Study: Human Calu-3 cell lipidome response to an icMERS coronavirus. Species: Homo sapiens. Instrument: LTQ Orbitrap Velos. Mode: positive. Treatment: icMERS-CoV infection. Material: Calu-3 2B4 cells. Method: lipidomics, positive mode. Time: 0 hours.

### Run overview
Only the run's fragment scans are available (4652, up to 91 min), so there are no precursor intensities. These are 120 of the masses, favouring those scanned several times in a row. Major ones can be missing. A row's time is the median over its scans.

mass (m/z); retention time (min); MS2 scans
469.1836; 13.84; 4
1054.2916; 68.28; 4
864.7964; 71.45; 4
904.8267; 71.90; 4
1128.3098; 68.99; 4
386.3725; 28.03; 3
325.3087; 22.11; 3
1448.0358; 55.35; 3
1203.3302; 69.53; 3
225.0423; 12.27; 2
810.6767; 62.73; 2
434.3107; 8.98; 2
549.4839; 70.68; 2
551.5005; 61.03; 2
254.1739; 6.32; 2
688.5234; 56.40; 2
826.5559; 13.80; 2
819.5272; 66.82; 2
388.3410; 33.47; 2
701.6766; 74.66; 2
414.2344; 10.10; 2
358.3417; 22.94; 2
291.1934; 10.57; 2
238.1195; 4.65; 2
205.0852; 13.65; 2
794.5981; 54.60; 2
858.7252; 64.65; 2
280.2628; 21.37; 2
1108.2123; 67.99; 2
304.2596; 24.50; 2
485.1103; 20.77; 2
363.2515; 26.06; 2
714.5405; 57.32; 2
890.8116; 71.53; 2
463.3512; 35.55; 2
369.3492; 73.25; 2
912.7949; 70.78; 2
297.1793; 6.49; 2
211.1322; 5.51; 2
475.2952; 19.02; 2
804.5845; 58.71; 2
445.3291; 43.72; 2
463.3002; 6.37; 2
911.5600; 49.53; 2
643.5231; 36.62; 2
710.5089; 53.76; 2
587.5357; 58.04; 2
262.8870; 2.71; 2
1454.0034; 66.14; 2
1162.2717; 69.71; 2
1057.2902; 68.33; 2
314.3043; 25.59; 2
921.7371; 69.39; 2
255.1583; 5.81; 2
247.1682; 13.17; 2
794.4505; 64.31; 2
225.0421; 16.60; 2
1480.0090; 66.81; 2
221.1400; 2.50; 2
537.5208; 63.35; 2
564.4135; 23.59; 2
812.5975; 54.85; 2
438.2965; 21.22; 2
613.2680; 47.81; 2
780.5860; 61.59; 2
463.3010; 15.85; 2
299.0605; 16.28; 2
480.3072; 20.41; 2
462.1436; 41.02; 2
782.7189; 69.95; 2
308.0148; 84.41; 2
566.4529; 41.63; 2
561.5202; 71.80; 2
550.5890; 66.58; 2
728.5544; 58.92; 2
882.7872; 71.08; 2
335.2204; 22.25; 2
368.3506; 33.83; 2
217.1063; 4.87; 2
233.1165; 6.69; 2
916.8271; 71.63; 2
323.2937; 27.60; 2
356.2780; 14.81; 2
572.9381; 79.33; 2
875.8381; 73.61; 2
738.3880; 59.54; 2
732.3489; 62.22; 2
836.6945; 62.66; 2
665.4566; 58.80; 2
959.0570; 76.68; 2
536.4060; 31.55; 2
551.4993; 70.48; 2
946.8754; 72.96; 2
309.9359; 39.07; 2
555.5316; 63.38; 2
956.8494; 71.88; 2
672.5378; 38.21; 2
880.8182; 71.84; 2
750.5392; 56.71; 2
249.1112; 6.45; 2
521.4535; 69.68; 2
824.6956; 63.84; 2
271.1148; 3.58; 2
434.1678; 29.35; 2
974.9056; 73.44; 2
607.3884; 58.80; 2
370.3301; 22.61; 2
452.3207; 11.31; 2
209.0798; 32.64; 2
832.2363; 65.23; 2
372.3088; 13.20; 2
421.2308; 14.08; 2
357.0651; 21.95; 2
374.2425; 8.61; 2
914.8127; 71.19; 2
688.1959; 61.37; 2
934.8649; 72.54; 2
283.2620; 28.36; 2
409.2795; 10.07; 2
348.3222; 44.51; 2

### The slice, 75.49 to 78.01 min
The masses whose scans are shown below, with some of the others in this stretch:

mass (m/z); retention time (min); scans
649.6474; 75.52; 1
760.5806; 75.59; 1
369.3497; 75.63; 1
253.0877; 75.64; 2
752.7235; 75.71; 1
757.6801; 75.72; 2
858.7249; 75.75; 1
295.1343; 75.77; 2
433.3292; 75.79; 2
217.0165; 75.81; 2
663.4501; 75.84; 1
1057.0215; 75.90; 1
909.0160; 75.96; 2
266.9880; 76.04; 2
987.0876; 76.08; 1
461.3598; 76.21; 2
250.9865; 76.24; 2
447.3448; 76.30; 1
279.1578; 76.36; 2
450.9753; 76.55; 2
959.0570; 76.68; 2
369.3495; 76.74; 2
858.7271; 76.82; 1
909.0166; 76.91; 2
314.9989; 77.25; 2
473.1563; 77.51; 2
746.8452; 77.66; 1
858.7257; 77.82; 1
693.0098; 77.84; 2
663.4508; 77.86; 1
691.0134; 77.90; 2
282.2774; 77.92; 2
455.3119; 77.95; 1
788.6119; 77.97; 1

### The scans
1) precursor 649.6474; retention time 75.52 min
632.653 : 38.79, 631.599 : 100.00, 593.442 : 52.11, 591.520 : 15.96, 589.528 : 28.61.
Reads as inorganic or metal-containing ion.

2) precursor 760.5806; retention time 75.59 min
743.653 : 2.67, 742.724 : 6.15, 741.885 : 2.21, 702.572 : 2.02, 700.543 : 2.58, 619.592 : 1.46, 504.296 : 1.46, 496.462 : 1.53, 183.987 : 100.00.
Ion formula C42H83NO8P+; adduct and structure open.

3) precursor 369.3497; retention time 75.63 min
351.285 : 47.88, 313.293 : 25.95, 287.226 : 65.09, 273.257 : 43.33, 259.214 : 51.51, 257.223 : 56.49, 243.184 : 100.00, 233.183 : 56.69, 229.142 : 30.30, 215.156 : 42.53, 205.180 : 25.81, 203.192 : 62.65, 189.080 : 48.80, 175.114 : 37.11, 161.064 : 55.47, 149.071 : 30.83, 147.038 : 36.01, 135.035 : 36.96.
Ion formula C27H45+; adduct and structure open. A better scan would help confirm this. Some main peaks are unassigned, so the spectrum may be mixed.

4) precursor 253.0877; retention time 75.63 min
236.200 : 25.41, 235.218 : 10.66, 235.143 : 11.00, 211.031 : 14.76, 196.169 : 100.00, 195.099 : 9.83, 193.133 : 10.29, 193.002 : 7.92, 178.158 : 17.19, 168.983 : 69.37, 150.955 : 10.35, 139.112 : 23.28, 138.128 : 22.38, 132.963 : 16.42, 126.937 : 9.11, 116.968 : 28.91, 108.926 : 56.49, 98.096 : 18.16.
Fragments with one fitting formula: 139.112 C9H15O+.

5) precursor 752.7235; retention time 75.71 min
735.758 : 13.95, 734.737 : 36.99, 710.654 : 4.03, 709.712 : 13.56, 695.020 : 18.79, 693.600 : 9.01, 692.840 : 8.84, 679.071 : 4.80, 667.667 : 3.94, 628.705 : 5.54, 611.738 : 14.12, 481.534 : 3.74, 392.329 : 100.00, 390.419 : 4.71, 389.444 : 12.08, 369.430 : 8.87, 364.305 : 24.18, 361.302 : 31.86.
Ion formula probably C51H94NO2+.

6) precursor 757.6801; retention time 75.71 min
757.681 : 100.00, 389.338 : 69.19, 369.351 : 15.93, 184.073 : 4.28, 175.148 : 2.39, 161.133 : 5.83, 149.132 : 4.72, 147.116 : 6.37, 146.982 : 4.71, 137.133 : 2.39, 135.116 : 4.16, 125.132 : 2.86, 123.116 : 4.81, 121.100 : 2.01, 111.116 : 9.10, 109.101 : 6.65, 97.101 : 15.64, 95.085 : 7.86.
Likely the lipid CE 24:1 (C51H90O2, [M+Na]+).
Assigned peaks:
- 757.681 C51H90NaO2+ (precursor)
- 389.338 C24H46NaO2+
- 369.351 C27H45+
- 161.133 C12H17+
- 149.132 C11H17+
- 147.116 C11H15+
- 135.116 C10H15+
- 125.132 C9H17+
- 123.116 C9H15+
- 111.116 C8H15+
- 109.101 C8H13+
- 97.101 C7H13+
- 95.085 C7H11+

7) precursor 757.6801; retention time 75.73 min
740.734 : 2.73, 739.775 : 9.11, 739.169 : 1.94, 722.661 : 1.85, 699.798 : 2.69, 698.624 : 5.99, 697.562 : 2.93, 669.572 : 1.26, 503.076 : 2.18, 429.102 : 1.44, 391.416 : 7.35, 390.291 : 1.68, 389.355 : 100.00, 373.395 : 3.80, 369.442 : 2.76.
Ion formula probably C51H90NaO2+. Another ion of the same compound would help confirm this. Some main peaks are unassigned, so the spectrum may be mixed.

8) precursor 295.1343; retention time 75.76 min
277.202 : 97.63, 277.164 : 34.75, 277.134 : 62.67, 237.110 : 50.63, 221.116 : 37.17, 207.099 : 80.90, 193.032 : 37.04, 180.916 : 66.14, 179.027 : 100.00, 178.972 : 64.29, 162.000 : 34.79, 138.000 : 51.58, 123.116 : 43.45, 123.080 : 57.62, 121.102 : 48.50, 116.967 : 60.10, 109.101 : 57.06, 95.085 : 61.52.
Fragments with one fitting formula: 123.116 C9H15+, 123.080 C8H11O+, 121.102 C9H13+, 109.101 C8H13+, 95.085 C7H11+.

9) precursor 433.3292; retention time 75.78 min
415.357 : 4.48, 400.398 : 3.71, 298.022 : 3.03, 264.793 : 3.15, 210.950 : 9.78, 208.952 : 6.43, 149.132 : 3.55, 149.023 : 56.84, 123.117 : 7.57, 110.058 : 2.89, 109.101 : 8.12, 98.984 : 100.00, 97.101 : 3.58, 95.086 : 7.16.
Ion formula probably C27H45O4+.

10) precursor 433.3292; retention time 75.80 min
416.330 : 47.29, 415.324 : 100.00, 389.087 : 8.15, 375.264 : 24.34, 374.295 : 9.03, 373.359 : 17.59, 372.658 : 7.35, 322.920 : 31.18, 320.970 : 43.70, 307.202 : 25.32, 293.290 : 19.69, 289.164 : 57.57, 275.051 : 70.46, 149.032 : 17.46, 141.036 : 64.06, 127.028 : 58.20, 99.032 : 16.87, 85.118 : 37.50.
Ion formula probably C27H45O4+. Some main peaks are unassigned, so the spectrum may be mixed.

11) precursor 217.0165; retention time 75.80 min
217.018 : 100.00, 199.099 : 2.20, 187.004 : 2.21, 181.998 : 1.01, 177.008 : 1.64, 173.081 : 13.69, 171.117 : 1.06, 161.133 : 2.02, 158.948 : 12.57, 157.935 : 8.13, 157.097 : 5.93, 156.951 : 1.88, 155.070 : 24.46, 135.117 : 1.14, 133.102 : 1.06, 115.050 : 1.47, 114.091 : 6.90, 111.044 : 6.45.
Not annotated.

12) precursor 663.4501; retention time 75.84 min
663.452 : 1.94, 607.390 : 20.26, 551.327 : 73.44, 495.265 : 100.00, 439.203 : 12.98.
Tentatively Tris(2,4-di-tert-butylphenyl)phosphate, CC(C)(C)c1ccc(OP(=O)(Oc2ccc(C(C)(C)C)cc2C(C)(C)C)Oc2ccc(C(C)(C)C)cc2C(C)(C)C)c(C(C)(C)C)c1 (C42H63O4P, [M+H]+).
Assigned peaks:
- 663.452 C42H64O4P+ (precursor)
- 607.390 C38H56O4P+
- 551.327 C34H48O4P+
- 495.265 C30H40O4P+
- 439.203 C26H32O4P+
Ranked candidates for C42H63O4P [M+H]+:
- Tris(2,4-di-tert-butylphenyl)phosphate, CC(C)(C)c1ccc(OP(=O)(Oc2ccc(C(C)(C)C)cc2C(C)(C)C)Oc2ccc(C(C)(C)C)cc2C(C)(C)C)c(C(C)(C)C)c1 54%
- tris(3,5-ditert-butylphenyl) phosphate, CC(C)(C)c1cc(OP(=O)(Oc2cc(C(C)(C)C)cc(C(C)(C)C)c2)Oc2cc(C(C)(C)C)cc(C(C)(C)C)c2)cc(C(C)(C)C)c1 4%
- not listed 42%

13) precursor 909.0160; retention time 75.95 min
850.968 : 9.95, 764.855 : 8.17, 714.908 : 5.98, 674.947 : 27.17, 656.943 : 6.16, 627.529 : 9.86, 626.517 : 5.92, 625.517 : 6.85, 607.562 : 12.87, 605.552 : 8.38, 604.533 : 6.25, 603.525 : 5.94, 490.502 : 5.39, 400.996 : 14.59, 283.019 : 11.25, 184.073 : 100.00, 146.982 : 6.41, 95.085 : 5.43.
Fragments with one fitting formula: 95.085 C7H11+.

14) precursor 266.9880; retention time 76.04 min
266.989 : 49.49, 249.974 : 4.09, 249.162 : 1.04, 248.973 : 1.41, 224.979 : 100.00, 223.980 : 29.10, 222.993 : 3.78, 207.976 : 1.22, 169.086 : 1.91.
Reads as inorganic or metal-containing ion.

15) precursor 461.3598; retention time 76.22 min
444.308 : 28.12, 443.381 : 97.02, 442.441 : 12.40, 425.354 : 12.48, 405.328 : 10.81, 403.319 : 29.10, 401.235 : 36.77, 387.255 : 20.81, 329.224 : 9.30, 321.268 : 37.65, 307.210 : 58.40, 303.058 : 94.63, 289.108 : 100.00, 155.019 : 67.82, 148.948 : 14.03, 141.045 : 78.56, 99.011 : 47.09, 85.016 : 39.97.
Ion formula probably C29H49O4+. A better scan would help confirm this. Some main peaks are unassigned, so the spectrum may be mixed.

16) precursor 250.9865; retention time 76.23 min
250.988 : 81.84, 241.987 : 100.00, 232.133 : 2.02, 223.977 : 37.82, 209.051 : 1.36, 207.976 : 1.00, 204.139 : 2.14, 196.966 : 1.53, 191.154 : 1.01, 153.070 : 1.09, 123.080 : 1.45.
Reads as inorganic or metal-containing ion.

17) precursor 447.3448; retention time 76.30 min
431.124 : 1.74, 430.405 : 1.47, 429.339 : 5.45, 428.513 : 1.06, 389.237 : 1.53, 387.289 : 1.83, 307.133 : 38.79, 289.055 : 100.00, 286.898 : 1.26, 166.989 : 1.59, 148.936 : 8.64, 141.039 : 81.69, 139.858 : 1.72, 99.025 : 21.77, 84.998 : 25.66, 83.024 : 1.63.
Ion formula probably C28H47O4+. A better scan would help confirm this. Some main peaks are unassigned, so the spectrum may be mixed.

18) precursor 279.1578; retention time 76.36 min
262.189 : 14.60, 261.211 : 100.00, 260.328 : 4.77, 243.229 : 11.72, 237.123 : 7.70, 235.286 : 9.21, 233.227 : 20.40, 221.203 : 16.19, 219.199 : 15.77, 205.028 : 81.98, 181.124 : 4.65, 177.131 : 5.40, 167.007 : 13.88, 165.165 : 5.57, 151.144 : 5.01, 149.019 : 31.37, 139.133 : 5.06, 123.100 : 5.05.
Ion formula probably C16H23O4+. Some main peaks are unassigned, so the spectrum may be mixed.

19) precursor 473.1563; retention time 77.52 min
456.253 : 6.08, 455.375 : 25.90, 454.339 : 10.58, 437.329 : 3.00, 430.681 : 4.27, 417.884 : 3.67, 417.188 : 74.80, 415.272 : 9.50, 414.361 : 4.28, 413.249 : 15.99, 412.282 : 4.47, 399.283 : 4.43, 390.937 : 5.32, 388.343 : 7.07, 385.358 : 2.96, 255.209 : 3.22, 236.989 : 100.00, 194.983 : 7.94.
No confident match or formula.

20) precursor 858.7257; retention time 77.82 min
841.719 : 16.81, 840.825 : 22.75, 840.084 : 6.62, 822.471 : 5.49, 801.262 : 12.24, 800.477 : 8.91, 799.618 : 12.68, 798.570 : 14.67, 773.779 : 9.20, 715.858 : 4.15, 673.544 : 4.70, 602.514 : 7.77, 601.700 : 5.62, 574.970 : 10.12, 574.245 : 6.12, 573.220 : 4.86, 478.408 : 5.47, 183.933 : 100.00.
Ion formula probably C50H101NO7P+. Another ion of the same compound would help confirm this. Some main peaks are unassigned, so the spectrum may be mixed.

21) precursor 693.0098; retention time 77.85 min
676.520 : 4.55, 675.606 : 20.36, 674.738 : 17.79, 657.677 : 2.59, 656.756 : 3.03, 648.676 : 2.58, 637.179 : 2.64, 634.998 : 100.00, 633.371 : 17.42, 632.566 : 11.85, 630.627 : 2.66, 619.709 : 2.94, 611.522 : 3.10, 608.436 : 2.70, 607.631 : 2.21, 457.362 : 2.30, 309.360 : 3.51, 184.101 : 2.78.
Reads as inorganic or metal-containing ion. A better scan would help confirm this.

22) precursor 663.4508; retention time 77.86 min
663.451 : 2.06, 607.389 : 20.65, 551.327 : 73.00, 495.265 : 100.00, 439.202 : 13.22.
Tentatively Tris(2,4-di-tert-butylphenyl)phosphate, CC(C)(C)c1ccc(OP(=O)(Oc2ccc(C(C)(C)C)cc2C(C)(C)C)Oc2ccc(C(C)(C)C)cc2C(C)(C)C)c(C(C)(C)C)c1 (C42H63O4P, [M+H]+).
Assigned peaks:
- 663.451 C42H64O4P+ (precursor)
- 607.389 C38H56O4P+
- 551.327 C34H48O4P+
- 495.265 C30H40O4P+
- 439.202 C26H32O4P+
Ranked candidates for C42H63O4P [M+H]+:
- Tris(2,4-di-tert-butylphenyl)phosphate, CC(C)(C)c1ccc(OP(=O)(Oc2ccc(C(C)(C)C)cc2C(C)(C)C)Oc2ccc(C(C)(C)C)cc2C(C)(C)C)c(C(C)(C)C)c1 54%
- tris(3,5-ditert-butylphenyl) phosphate, CC(C)(C)c1cc(OP(=O)(Oc2cc(C(C)(C)C)cc(C(C)(C)C)c2)Oc2cc(C(C)(C)C)cc(C(C)(C)C)c2)cc(C(C)(C)C)c1 4%
- not listed 42%

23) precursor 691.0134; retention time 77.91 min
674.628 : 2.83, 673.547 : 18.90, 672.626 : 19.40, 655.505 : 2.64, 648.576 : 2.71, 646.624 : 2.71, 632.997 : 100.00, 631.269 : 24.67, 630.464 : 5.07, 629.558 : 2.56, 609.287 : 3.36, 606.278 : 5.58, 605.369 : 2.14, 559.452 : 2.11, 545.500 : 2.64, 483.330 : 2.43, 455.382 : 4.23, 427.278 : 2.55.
Reads as inorganic or metal-containing ion. A better scan would help confirm this.

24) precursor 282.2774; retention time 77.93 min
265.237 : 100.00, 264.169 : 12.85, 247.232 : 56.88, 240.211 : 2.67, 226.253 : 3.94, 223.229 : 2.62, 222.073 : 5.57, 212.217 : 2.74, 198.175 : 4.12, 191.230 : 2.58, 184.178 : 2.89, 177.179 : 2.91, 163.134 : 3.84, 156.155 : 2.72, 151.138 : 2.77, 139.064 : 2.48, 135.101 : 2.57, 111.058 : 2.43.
Ion formula probably C18H36NO+. Some main peaks are unassigned, so the spectrum may be mixed.

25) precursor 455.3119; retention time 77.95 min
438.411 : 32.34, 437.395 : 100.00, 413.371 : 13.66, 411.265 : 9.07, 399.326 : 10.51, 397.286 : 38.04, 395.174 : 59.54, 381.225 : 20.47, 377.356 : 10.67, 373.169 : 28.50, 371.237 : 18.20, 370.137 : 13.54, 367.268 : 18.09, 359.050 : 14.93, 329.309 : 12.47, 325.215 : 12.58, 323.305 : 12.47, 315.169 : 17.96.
Ion formula probably C27H44NaO4+. Another ion of the same compound would help confirm this.

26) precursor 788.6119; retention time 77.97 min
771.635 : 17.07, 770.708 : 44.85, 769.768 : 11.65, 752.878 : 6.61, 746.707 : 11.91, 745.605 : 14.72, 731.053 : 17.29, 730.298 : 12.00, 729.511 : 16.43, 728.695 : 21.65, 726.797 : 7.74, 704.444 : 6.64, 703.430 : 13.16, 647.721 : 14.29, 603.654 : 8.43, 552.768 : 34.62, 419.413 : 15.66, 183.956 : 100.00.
Tentatively the lipid PC 36:1 (C44H86NO8P, [M+H]+).

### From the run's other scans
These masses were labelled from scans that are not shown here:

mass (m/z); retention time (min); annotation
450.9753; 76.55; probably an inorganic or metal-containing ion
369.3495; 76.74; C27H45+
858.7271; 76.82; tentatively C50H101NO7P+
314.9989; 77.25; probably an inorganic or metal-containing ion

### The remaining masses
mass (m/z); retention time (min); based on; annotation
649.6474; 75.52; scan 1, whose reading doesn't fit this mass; not assigned
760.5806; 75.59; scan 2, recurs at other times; probably C42H83NO8P+ (perhaps background, or a peak's tail)
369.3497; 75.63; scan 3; probably C27H45+ (the spectrum may be mixed)
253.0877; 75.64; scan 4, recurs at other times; not assigned (perhaps background, or a peak's tail)
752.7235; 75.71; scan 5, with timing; probably [M+NH4]+ of the molecule that gives 757.6801 (likely CE 24:1)
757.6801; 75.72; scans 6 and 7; likely CE 24:1, C51H90O2 [M+Na]+
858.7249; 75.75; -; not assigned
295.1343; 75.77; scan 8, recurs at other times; not assigned (perhaps background, or a peak's tail)
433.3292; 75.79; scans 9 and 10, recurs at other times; tentatively C27H45O4+ (perhaps background, or a peak's tail)
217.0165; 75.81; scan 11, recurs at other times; not assigned (perhaps background, or a peak's tail)
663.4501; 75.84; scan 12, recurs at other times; tentatively Tris(2,4-di-tert-butylphenyl)phosphate, C42H63O4P [M+H]+, usually a lab contaminant (perhaps background, or a peak's tail)
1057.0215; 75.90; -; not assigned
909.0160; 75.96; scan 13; not assigned
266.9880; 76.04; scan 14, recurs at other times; probably an inorganic or metal-containing ion (perhaps background, or a peak's tail)
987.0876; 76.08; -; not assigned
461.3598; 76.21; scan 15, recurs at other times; tentatively C29H49O4+ (the spectrum may be mixed) (perhaps background, or a peak's tail)
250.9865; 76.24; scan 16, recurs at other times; probably an inorganic or metal-containing ion (perhaps background, or a peak's tail)
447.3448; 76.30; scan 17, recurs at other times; tentatively C28H47O4+ (the spectrum may be mixed) (perhaps background, or a peak's tail)
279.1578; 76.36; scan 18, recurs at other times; tentatively C16H23O4+ (the spectrum may be mixed) (perhaps background, or a peak's tail)
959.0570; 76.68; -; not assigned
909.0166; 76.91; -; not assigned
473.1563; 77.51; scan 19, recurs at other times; not assigned (perhaps background, or a peak's tail)
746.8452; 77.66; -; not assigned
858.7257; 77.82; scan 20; tentatively C50H101NO7P+ (the spectrum may be mixed)
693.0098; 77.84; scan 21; probably an inorganic or metal-containing ion
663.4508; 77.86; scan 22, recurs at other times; tentatively Tris(2,4-di-tert-butylphenyl)phosphate, C42H63O4P [M+H]+, usually a lab contaminant (perhaps background, or a peak's tail)
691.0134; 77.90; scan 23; probably an inorganic or metal-containing ion
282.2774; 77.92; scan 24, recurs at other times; tentatively C18H36NO+ (the spectrum may be mixed) (perhaps background, or a peak's tail)
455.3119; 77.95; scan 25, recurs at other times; tentatively C27H44NaO4+ (perhaps background, or a peak's tail)
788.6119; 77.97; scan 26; tentatively PC 36:1, C44H86NO8P [M+H]+

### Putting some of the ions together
- At 75.72 min, 2 masses probably come from one molecule, likely CE 24:1 (C51H90O2): 757.6801 [M+Na]+ and 752.7235 [M+NH4]+.